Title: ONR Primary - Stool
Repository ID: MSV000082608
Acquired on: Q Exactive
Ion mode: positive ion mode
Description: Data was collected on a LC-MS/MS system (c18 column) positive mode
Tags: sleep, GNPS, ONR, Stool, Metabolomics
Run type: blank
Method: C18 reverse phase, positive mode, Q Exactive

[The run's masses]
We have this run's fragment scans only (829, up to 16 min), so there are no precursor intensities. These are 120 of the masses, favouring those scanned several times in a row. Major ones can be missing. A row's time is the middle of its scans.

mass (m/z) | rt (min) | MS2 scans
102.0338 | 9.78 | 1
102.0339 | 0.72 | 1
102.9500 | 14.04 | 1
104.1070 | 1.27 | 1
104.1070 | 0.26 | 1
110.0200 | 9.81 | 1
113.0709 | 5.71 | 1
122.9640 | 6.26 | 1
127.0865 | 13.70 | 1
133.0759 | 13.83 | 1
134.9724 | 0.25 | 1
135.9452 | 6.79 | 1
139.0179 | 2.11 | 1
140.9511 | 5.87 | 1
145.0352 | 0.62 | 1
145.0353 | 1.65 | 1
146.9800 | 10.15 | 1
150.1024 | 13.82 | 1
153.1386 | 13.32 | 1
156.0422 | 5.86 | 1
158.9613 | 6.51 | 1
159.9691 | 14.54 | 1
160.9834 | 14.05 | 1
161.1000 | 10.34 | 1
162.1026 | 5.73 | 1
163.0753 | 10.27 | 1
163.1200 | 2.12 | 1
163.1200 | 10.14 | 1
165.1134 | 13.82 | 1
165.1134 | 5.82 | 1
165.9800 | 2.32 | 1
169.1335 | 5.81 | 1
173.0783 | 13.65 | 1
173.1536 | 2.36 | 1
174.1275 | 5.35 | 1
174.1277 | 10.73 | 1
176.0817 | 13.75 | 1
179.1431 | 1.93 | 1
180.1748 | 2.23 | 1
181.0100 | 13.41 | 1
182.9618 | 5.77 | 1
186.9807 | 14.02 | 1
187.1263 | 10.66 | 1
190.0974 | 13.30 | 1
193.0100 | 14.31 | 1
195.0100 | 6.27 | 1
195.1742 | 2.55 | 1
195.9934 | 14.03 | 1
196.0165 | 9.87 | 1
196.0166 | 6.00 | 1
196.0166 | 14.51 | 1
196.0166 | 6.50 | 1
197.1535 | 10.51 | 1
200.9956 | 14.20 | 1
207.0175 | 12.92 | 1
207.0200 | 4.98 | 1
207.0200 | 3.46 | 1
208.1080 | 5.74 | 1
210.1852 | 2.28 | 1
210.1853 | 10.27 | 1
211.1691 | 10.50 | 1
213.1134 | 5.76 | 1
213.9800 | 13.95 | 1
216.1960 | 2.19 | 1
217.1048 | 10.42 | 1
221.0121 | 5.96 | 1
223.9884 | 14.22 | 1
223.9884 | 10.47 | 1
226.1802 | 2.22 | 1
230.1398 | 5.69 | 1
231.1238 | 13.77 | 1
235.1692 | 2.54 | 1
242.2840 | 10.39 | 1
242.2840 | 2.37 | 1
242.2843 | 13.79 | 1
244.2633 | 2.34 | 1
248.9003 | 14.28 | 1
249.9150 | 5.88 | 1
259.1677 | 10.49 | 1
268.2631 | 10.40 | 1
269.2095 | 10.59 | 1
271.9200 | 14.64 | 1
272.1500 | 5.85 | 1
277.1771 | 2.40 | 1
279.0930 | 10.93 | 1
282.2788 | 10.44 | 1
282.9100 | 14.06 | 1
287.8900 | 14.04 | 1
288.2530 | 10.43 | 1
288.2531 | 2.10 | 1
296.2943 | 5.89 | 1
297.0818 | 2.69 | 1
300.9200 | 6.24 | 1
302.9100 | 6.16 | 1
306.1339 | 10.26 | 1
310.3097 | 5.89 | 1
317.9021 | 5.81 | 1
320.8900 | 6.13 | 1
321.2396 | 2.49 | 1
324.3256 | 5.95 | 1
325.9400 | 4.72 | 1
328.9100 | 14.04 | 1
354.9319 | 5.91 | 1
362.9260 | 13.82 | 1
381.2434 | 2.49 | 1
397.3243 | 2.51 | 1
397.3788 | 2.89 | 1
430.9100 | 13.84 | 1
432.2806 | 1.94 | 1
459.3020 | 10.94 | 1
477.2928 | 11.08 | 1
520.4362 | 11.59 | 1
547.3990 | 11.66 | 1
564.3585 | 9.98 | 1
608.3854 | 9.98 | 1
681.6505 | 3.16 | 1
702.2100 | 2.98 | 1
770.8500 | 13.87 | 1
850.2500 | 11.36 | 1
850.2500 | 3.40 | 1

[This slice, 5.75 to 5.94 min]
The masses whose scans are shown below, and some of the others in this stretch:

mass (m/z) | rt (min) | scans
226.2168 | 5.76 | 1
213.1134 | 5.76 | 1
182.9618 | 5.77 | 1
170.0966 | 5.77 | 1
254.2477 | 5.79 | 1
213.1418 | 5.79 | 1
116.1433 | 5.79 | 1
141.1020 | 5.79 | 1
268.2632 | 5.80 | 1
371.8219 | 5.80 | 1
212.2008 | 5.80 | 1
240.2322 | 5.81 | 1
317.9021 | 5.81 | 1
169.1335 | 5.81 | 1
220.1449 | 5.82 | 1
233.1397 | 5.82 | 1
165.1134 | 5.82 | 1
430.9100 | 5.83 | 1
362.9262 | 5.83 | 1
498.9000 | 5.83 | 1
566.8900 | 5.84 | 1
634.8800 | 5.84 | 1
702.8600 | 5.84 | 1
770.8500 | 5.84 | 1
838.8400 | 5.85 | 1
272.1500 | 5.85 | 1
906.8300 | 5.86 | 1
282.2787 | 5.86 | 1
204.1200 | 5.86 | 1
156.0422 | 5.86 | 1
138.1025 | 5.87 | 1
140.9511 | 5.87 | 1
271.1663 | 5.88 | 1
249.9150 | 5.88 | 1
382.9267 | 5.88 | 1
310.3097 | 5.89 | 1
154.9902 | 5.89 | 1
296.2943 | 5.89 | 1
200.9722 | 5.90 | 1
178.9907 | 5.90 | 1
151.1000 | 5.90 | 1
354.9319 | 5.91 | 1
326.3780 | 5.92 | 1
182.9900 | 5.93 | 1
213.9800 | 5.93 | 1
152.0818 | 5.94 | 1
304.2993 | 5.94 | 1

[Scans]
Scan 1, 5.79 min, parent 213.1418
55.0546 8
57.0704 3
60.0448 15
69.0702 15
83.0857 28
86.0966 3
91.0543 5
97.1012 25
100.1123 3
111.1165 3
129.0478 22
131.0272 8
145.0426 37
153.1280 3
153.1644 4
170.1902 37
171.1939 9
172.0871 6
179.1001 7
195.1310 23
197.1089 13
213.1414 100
Neutral losses: H2O to 195.1310.

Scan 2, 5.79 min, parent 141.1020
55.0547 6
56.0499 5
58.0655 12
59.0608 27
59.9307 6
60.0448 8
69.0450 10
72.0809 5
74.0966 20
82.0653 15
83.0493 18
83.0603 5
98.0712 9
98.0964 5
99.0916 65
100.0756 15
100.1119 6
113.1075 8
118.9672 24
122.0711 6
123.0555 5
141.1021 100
Ion C7H13N2O+, likely [M+H]+ of C7H12N2O; structure open. Estimated probability 0.90.
Peaks:
m/z 141.1021 C7H13N2O+ precursor
m/z 113.1075 C6H13N2+ (loss of CO)
m/z 100.0756 C5H10NO+ (loss of C2H3N)
m/z 99.0916 C5H11N2+ (loss of C2H2O)
m/z 98.0964 C6H12N+ (loss of HNCO)
m/z 83.0603 C4H7N2+ (loss of C3H6O)
m/z 83.0493 C5H7O+ (loss of C2H6N2)
m/z 82.0653 C5H8N+ (loss of C2H5NO)
m/z 74.0966 C4H12N+ (loss of C3HNO)
m/z 72.0809 C4H10N+ (loss of C3H3NO)
m/z 69.0450 C3H5N2+ (loss of C4H8O)
m/z 60.0448 C2H6NO+ (loss of C5H7N)
m/z 59.0608 C2H7N2+ (loss of C5H6O)
m/z 58.0655 C3H8N+ (loss of C4H5NO)
m/z 56.0499 C3H6N+ (loss of C4H7NO)
m/z 55.0547 C4H7+ (loss of C3H6N2O)

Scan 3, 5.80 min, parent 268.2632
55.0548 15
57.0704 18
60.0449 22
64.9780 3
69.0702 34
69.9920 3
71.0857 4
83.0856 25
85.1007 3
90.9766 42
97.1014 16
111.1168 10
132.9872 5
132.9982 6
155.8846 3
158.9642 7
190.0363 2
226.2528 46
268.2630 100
Best ion formula, uncertain: C17H34NO+. Estimated probability 0.88.
Peaks:
m/z 268.2630 C17H34NO+ precursor
m/z 226.2528 C15H32N+ (loss of C2H2O)
m/z 111.1168 C8H15+
m/z 97.1014 C7H13+
m/z 85.1007 C6H13+
m/z 83.0856 C6H11+
m/z 71.0857 C5H11+
m/z 69.0702 C5H9+
m/z 60.0449 C2H6NO+
m/z 57.0704 C4H9+
m/z 55.0548 C4H7+

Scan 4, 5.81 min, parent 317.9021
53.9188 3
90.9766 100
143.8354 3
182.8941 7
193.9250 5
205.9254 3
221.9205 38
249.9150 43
Likely inorganic or metal-containing ion. Estimated probability 0.80.

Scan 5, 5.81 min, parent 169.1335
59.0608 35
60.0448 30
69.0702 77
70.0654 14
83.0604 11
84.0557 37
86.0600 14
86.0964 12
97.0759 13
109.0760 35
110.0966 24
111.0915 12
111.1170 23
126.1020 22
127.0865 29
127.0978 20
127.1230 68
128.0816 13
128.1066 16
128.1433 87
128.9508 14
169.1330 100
Ion C9H17N2O+, likely [M+H]+ of C9H16N2O; structure open. Estimated probability 0.79.
Peaks:
m/z 169.1330 C9H17N2O+ precursor
m/z 128.1066 C7H14NO+ (loss of C2H3N)
m/z 127.1230 C7H15N2+ (loss of C2H2O)
m/z 127.0865 C6H11N2O+ (loss of C3H6)
m/z 111.1170 C8H15+ (loss of CH2N2O)
m/z 111.0915 C6H11N2+ (loss of C3H6O)
m/z 110.0966 C7H12N+ (loss of C2H5NO)
m/z 109.0760 C6H9N2+ (loss of C3H8O)
m/z 97.0759 C5H9N2+ (loss of C4H8O)
m/z 86.0964 C5H12N+ (loss of C4H5NO)
m/z 86.0600 C4H8NO+ (loss of C5H9N)
m/z 83.0604 C4H7N2+ (loss of C5H10O)
m/z 70.0654 C4H8N+ (loss of C5H9NO)
m/z 69.0702 C5H9+
m/z 60.0448 C2H6NO+
m/z 59.0608 C2H7N2+

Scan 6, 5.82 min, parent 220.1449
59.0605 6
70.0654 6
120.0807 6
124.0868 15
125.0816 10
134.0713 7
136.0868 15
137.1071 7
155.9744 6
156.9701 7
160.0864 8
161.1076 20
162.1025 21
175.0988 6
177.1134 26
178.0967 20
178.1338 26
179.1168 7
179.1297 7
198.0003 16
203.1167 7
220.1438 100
Best ion formula, uncertain: C12H18N3O+. This ion alone may not settle the call. Estimated probability 0.69.
Peaks:
m/z 220.1438 C12H18N3O+ precursor
m/z 179.1297 C11H17NO+•
m/z 178.1338 C10H16N3+ (loss of C2H2O)
m/z 178.0967 C9H12N3O+ (loss of C3H6)
m/z 175.0988 C11H13NO+•
m/z 162.1025 C9H12N3+ (loss of C3H6O)
m/z 161.1076 C10H13N2+ (loss of C2H5NO)
m/z 160.0864 C9H10N3+ (loss of C3H8O)
m/z 137.1071 C8H13N2+ (loss of C4H5NO)
m/z 136.0868 C7H10N3+ (loss of C5H8O)
m/z 134.0713 C7H8N3+ (loss of C5H10O)
m/z 124.0868 C6H10N3+ (loss of C6H8O)
m/z 120.0807 C8H10N+
m/z 70.0654 C4H8N+
m/z 59.0605 C2H7N2+

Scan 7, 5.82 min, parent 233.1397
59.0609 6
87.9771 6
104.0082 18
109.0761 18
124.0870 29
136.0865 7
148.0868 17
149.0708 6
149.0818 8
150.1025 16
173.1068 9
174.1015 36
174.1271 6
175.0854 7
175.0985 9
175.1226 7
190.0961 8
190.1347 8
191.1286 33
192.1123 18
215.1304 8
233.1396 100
Best ion formula, uncertain: C12H17N4O+. Estimated probability 0.70.
Peaks:
m/z 233.1396 C12H17N4O+ precursor
m/z 192.1123 C10H14N3O+ (loss of C2H3N)
m/z 191.1286 C10H15N4+ (loss of C2H2O)
m/z 190.1347 C11H16N3+ (loss of HNCO)
m/z 175.1226 C11H15N2+ (loss of CH2N2O)
m/z 175.0985 C9H11N4+ (loss of C3H6O)
m/z 173.1068 C11H13N2+ (loss of CH4N2O)
m/z 150.1025 C8H12N3+ (loss of C4H5NO)
m/z 149.0818 C7H9N4+ (loss of C5H8O)
m/z 149.0708 C8H9N2O+ (loss of C4H8N2)
m/z 148.0868 C8H10N3+ (loss of C4H7NO)
m/z 136.0865 C7H10N3+ (loss of C5H7NO)
m/z 124.0870 C6H10N3+
m/z 109.0761 C6H9N2+
m/z 59.0609 C2H7N2+

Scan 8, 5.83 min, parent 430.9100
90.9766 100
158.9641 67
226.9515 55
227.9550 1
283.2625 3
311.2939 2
Likely salt cluster ion. Estimated probability 0.80.

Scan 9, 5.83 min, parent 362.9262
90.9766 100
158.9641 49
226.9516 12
Likely salt cluster ion. Estimated probability 0.94.

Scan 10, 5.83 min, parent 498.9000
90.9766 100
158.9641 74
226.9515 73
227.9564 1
Likely salt cluster ion. Estimated probability 0.96.

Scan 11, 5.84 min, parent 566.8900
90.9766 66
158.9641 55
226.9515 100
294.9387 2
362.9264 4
Likely salt cluster ion. Estimated probability 0.80.

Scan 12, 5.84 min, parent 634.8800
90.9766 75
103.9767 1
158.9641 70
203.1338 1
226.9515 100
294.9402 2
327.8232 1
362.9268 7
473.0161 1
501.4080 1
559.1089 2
Likely salt cluster ion. Estimated probability 0.80.

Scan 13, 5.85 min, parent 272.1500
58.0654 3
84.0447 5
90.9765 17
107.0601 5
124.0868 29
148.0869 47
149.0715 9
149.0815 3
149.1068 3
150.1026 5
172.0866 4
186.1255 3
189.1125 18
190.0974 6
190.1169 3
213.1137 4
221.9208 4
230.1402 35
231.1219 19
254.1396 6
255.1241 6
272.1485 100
Neutral losses: NH3 to 255.1241, H2O to 254.1396, C2H2O to 230.1402.

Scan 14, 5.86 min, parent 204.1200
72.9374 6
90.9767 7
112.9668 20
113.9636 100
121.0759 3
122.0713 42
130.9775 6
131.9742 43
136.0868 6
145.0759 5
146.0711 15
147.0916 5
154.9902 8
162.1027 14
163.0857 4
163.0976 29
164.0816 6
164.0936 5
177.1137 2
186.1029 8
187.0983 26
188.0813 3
Unassigned.

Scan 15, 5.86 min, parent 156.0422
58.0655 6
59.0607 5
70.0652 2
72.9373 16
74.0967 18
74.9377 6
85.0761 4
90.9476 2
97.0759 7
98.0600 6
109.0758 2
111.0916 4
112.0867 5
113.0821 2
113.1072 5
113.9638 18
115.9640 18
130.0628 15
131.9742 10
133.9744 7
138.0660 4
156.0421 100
Neutral losses: H3PO4 to 58.0655.

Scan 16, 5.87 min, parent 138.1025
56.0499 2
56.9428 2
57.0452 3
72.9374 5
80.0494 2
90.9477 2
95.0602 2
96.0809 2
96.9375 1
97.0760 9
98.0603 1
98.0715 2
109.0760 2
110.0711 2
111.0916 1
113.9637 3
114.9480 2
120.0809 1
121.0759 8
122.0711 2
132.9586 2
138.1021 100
Composition C7H12N3+; not identified further. Estimated probability 0.99.
Peaks:
m/z 138.1021 C7H12N3+ precursor
m/z 122.0711 C6H8N3+ (loss of CH4)
m/z 121.0759 C7H9N2+ (loss of NH3)
m/z 111.0916 C6H11N2+ (loss of HCN)
m/z 110.0711 C5H8N3+ (loss of C2H4)
m/z 109.0760 C6H9N2+ (loss of CH3N)
m/z 98.0715 C4H8N3+ (loss of C3H4)
m/z 97.0760 C5H9N2+ (loss of C2H3N)
m/z 96.0809 C6H10N+ (loss of CH2N2)
m/z 95.0602 C5H7N2+ (loss of C2H5N)
m/z 80.0494 C5H6N+ (loss of C2H6N2)
m/z 57.0452 C2H5N2+ (loss of C5H7N)
m/z 56.0499 C3H6N+ (loss of C4H6N2)

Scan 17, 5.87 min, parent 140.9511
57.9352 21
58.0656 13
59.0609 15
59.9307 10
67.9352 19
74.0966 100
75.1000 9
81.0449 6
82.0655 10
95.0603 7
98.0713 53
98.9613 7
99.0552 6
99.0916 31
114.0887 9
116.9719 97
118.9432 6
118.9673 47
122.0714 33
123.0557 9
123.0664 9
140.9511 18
Likely inorganic or metal-containing ion. This scan alone may not settle the call. Estimated probability 0.78.

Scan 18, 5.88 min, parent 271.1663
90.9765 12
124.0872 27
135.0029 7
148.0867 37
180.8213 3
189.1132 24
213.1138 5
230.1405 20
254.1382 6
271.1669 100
Best ion formula, uncertain: C14H19N6+. Estimated probability 0.58.
Peaks:
m/z 271.1669 C14H19N6+ precursor
m/z 230.1405 C12H16N5+ (loss of C2H3N)
m/z 213.1138 C12H13N4+ (loss of C2H6N2)
m/z 189.1132 C10H13N4+ (loss of C4H6N2)
m/z 148.0867 C8H10N3+
m/z 124.0872 C6H10N3+

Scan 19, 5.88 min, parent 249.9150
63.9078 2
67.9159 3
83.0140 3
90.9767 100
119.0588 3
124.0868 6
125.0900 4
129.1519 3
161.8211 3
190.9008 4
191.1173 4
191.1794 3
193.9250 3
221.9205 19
Likely inorganic or metal-containing ion. Estimated probability 0.80.

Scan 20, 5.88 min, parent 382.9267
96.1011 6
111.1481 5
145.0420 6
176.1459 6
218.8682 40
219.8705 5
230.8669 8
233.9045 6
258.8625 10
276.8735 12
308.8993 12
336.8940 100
Likely inorganic or metal-containing ion. Estimated probability 0.80.

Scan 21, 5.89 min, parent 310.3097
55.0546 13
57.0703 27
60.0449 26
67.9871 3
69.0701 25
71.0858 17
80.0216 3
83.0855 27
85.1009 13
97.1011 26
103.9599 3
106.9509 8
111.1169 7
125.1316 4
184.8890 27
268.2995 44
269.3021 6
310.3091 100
Composition C20H40NO+; not identified further. Estimated probability 1.00.
Peaks:
m/z 310.3091 C20H40NO+ precursor
m/z 268.2995 C18H38N+ (loss of C2H2O)
m/z 125.1316 C9H17+
m/z 111.1169 C8H15+
m/z 97.1011 C7H13+
m/z 85.1009 C6H13+
m/z 83.0855 C6H11+
m/z 71.0858 C5H11+
m/z 69.0701 C5H9+
m/z 60.0449 C2H6NO+
m/z 57.0703 C4H9+
m/z 55.0546 C4H7+

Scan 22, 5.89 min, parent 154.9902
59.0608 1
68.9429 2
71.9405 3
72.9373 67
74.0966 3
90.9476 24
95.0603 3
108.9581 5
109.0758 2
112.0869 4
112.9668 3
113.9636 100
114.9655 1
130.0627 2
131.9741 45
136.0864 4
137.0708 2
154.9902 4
Likely inorganic or metal-containing ion. Estimated probability 0.80.

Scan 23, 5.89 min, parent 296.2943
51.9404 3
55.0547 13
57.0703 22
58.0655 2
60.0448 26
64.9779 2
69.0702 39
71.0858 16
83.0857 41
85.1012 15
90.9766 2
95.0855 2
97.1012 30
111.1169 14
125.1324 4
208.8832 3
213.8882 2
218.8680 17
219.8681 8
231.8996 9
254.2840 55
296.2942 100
Composition C19H38NO+; not identified further. This scan alone may not settle the call. Estimated probability 0.97.
Peaks:
m/z 296.2942 C19H38NO+ precursor
m/z 254.2840 C17H36N+ (loss of C2H2O)
m/z 125.1324 C9H17+
m/z 111.1169 C8H15+
m/z 97.1012 C7H13+
m/z 85.1012 C6H13+
m/z 83.0857 C6H11+
m/z 71.0858 C5H11+
m/z 69.0702 C5H9+
m/z 60.0448 C2H6NO+
m/z 57.0703 C4H9+
m/z 55.0547 C4H7+

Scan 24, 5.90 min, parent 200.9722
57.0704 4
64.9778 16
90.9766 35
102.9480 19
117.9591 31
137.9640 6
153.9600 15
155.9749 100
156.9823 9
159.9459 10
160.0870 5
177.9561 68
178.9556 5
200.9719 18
Likely inorganic or metal-containing ion. Estimated probability 0.80.

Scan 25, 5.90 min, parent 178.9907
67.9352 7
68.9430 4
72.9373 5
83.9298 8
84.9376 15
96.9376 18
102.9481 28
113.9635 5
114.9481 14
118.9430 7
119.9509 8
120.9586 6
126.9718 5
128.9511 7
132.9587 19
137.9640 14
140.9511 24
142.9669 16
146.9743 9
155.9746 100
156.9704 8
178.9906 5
Likely inorganic or metal-containing ion. Estimated probability 0.80.

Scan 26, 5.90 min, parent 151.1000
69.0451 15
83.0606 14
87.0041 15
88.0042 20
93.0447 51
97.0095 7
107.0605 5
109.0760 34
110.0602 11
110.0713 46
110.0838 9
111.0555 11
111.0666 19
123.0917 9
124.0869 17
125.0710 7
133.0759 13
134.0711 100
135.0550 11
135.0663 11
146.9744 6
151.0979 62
Composition C7H11N4+; not identified further. Estimated probability 0.92.
Peaks:
m/z 151.0979 C7H11N4+ precursor
m/z 135.0663 C6H7N4+ (loss of CH4)
m/z 134.0711 C7H8N3+ (loss of NH3)
m/z 124.0869 C6H10N3+ (loss of HCN)
m/z 111.0666 C4H7N4+ (loss of C3H4)
m/z 110.0713 C5H8N3+ (loss of C2H3N)
m/z 109.0760 C6H9N2+ (loss of CH2N2)
m/z 107.0605 C6H7N2+ (loss of CH4N2)
m/z 93.0447 C5H5N2+ (loss of C2H6N2)
m/z 83.0606 C4H7N2+ (loss of C3H4N2)
m/z 69.0451 C3H5N2+ (loss of C4H6N2)

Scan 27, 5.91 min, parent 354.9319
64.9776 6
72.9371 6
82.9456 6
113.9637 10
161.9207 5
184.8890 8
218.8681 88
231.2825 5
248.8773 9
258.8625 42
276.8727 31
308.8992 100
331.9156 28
Likely inorganic or metal-containing ion. Estimated probability 0.80.

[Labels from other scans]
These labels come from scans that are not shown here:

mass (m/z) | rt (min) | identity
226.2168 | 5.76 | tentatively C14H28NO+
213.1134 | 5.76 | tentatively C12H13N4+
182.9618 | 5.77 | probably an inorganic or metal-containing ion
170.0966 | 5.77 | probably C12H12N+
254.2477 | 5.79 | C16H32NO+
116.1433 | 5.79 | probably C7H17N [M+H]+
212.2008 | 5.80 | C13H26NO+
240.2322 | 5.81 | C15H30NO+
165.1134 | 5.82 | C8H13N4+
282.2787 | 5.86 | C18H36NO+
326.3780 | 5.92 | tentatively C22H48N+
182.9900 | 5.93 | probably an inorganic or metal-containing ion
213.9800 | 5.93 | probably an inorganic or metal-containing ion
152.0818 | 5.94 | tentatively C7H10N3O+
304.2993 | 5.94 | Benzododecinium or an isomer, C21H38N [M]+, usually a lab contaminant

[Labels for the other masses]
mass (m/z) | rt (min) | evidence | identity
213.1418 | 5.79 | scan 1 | unassigned
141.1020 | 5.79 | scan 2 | probably C7H12N2O [M+H]+
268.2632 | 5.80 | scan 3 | tentatively C17H34NO+
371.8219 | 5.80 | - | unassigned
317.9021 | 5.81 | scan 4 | probably an inorganic or metal-containing ion
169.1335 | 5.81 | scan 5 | probably C9H16N2O [M+H]+
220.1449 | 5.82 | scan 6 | tentatively C12H18N3O+
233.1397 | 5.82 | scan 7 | tentatively C12H17N4O+
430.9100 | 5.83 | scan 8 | probably a salt cluster ion
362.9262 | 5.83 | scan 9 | probably a salt cluster ion
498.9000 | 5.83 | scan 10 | probably a salt cluster ion
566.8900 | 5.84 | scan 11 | probably a salt cluster ion
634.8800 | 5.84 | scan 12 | probably a salt cluster ion
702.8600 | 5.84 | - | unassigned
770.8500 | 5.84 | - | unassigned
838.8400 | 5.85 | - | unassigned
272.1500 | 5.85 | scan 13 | unassigned
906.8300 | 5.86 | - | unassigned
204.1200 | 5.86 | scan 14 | unassigned
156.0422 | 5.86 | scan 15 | unassigned
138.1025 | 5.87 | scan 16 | C7H12N3+
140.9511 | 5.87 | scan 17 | probably an inorganic or metal-containing ion
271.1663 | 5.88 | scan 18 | tentatively C14H19N6+
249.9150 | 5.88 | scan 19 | probably an inorganic or metal-containing ion
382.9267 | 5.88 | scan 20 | probably an inorganic or metal-containing ion
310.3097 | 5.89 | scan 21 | C20H40NO+
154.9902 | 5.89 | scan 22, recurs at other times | probably an inorganic or metal-containing ion (perhaps background, or a peak's tail)
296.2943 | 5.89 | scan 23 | probably C19H38NO+
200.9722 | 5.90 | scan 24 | probably an inorganic or metal-containing ion
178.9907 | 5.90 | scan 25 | probably an inorganic or metal-containing ion
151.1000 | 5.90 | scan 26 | C7H11N4+
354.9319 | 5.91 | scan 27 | probably an inorganic or metal-containing ion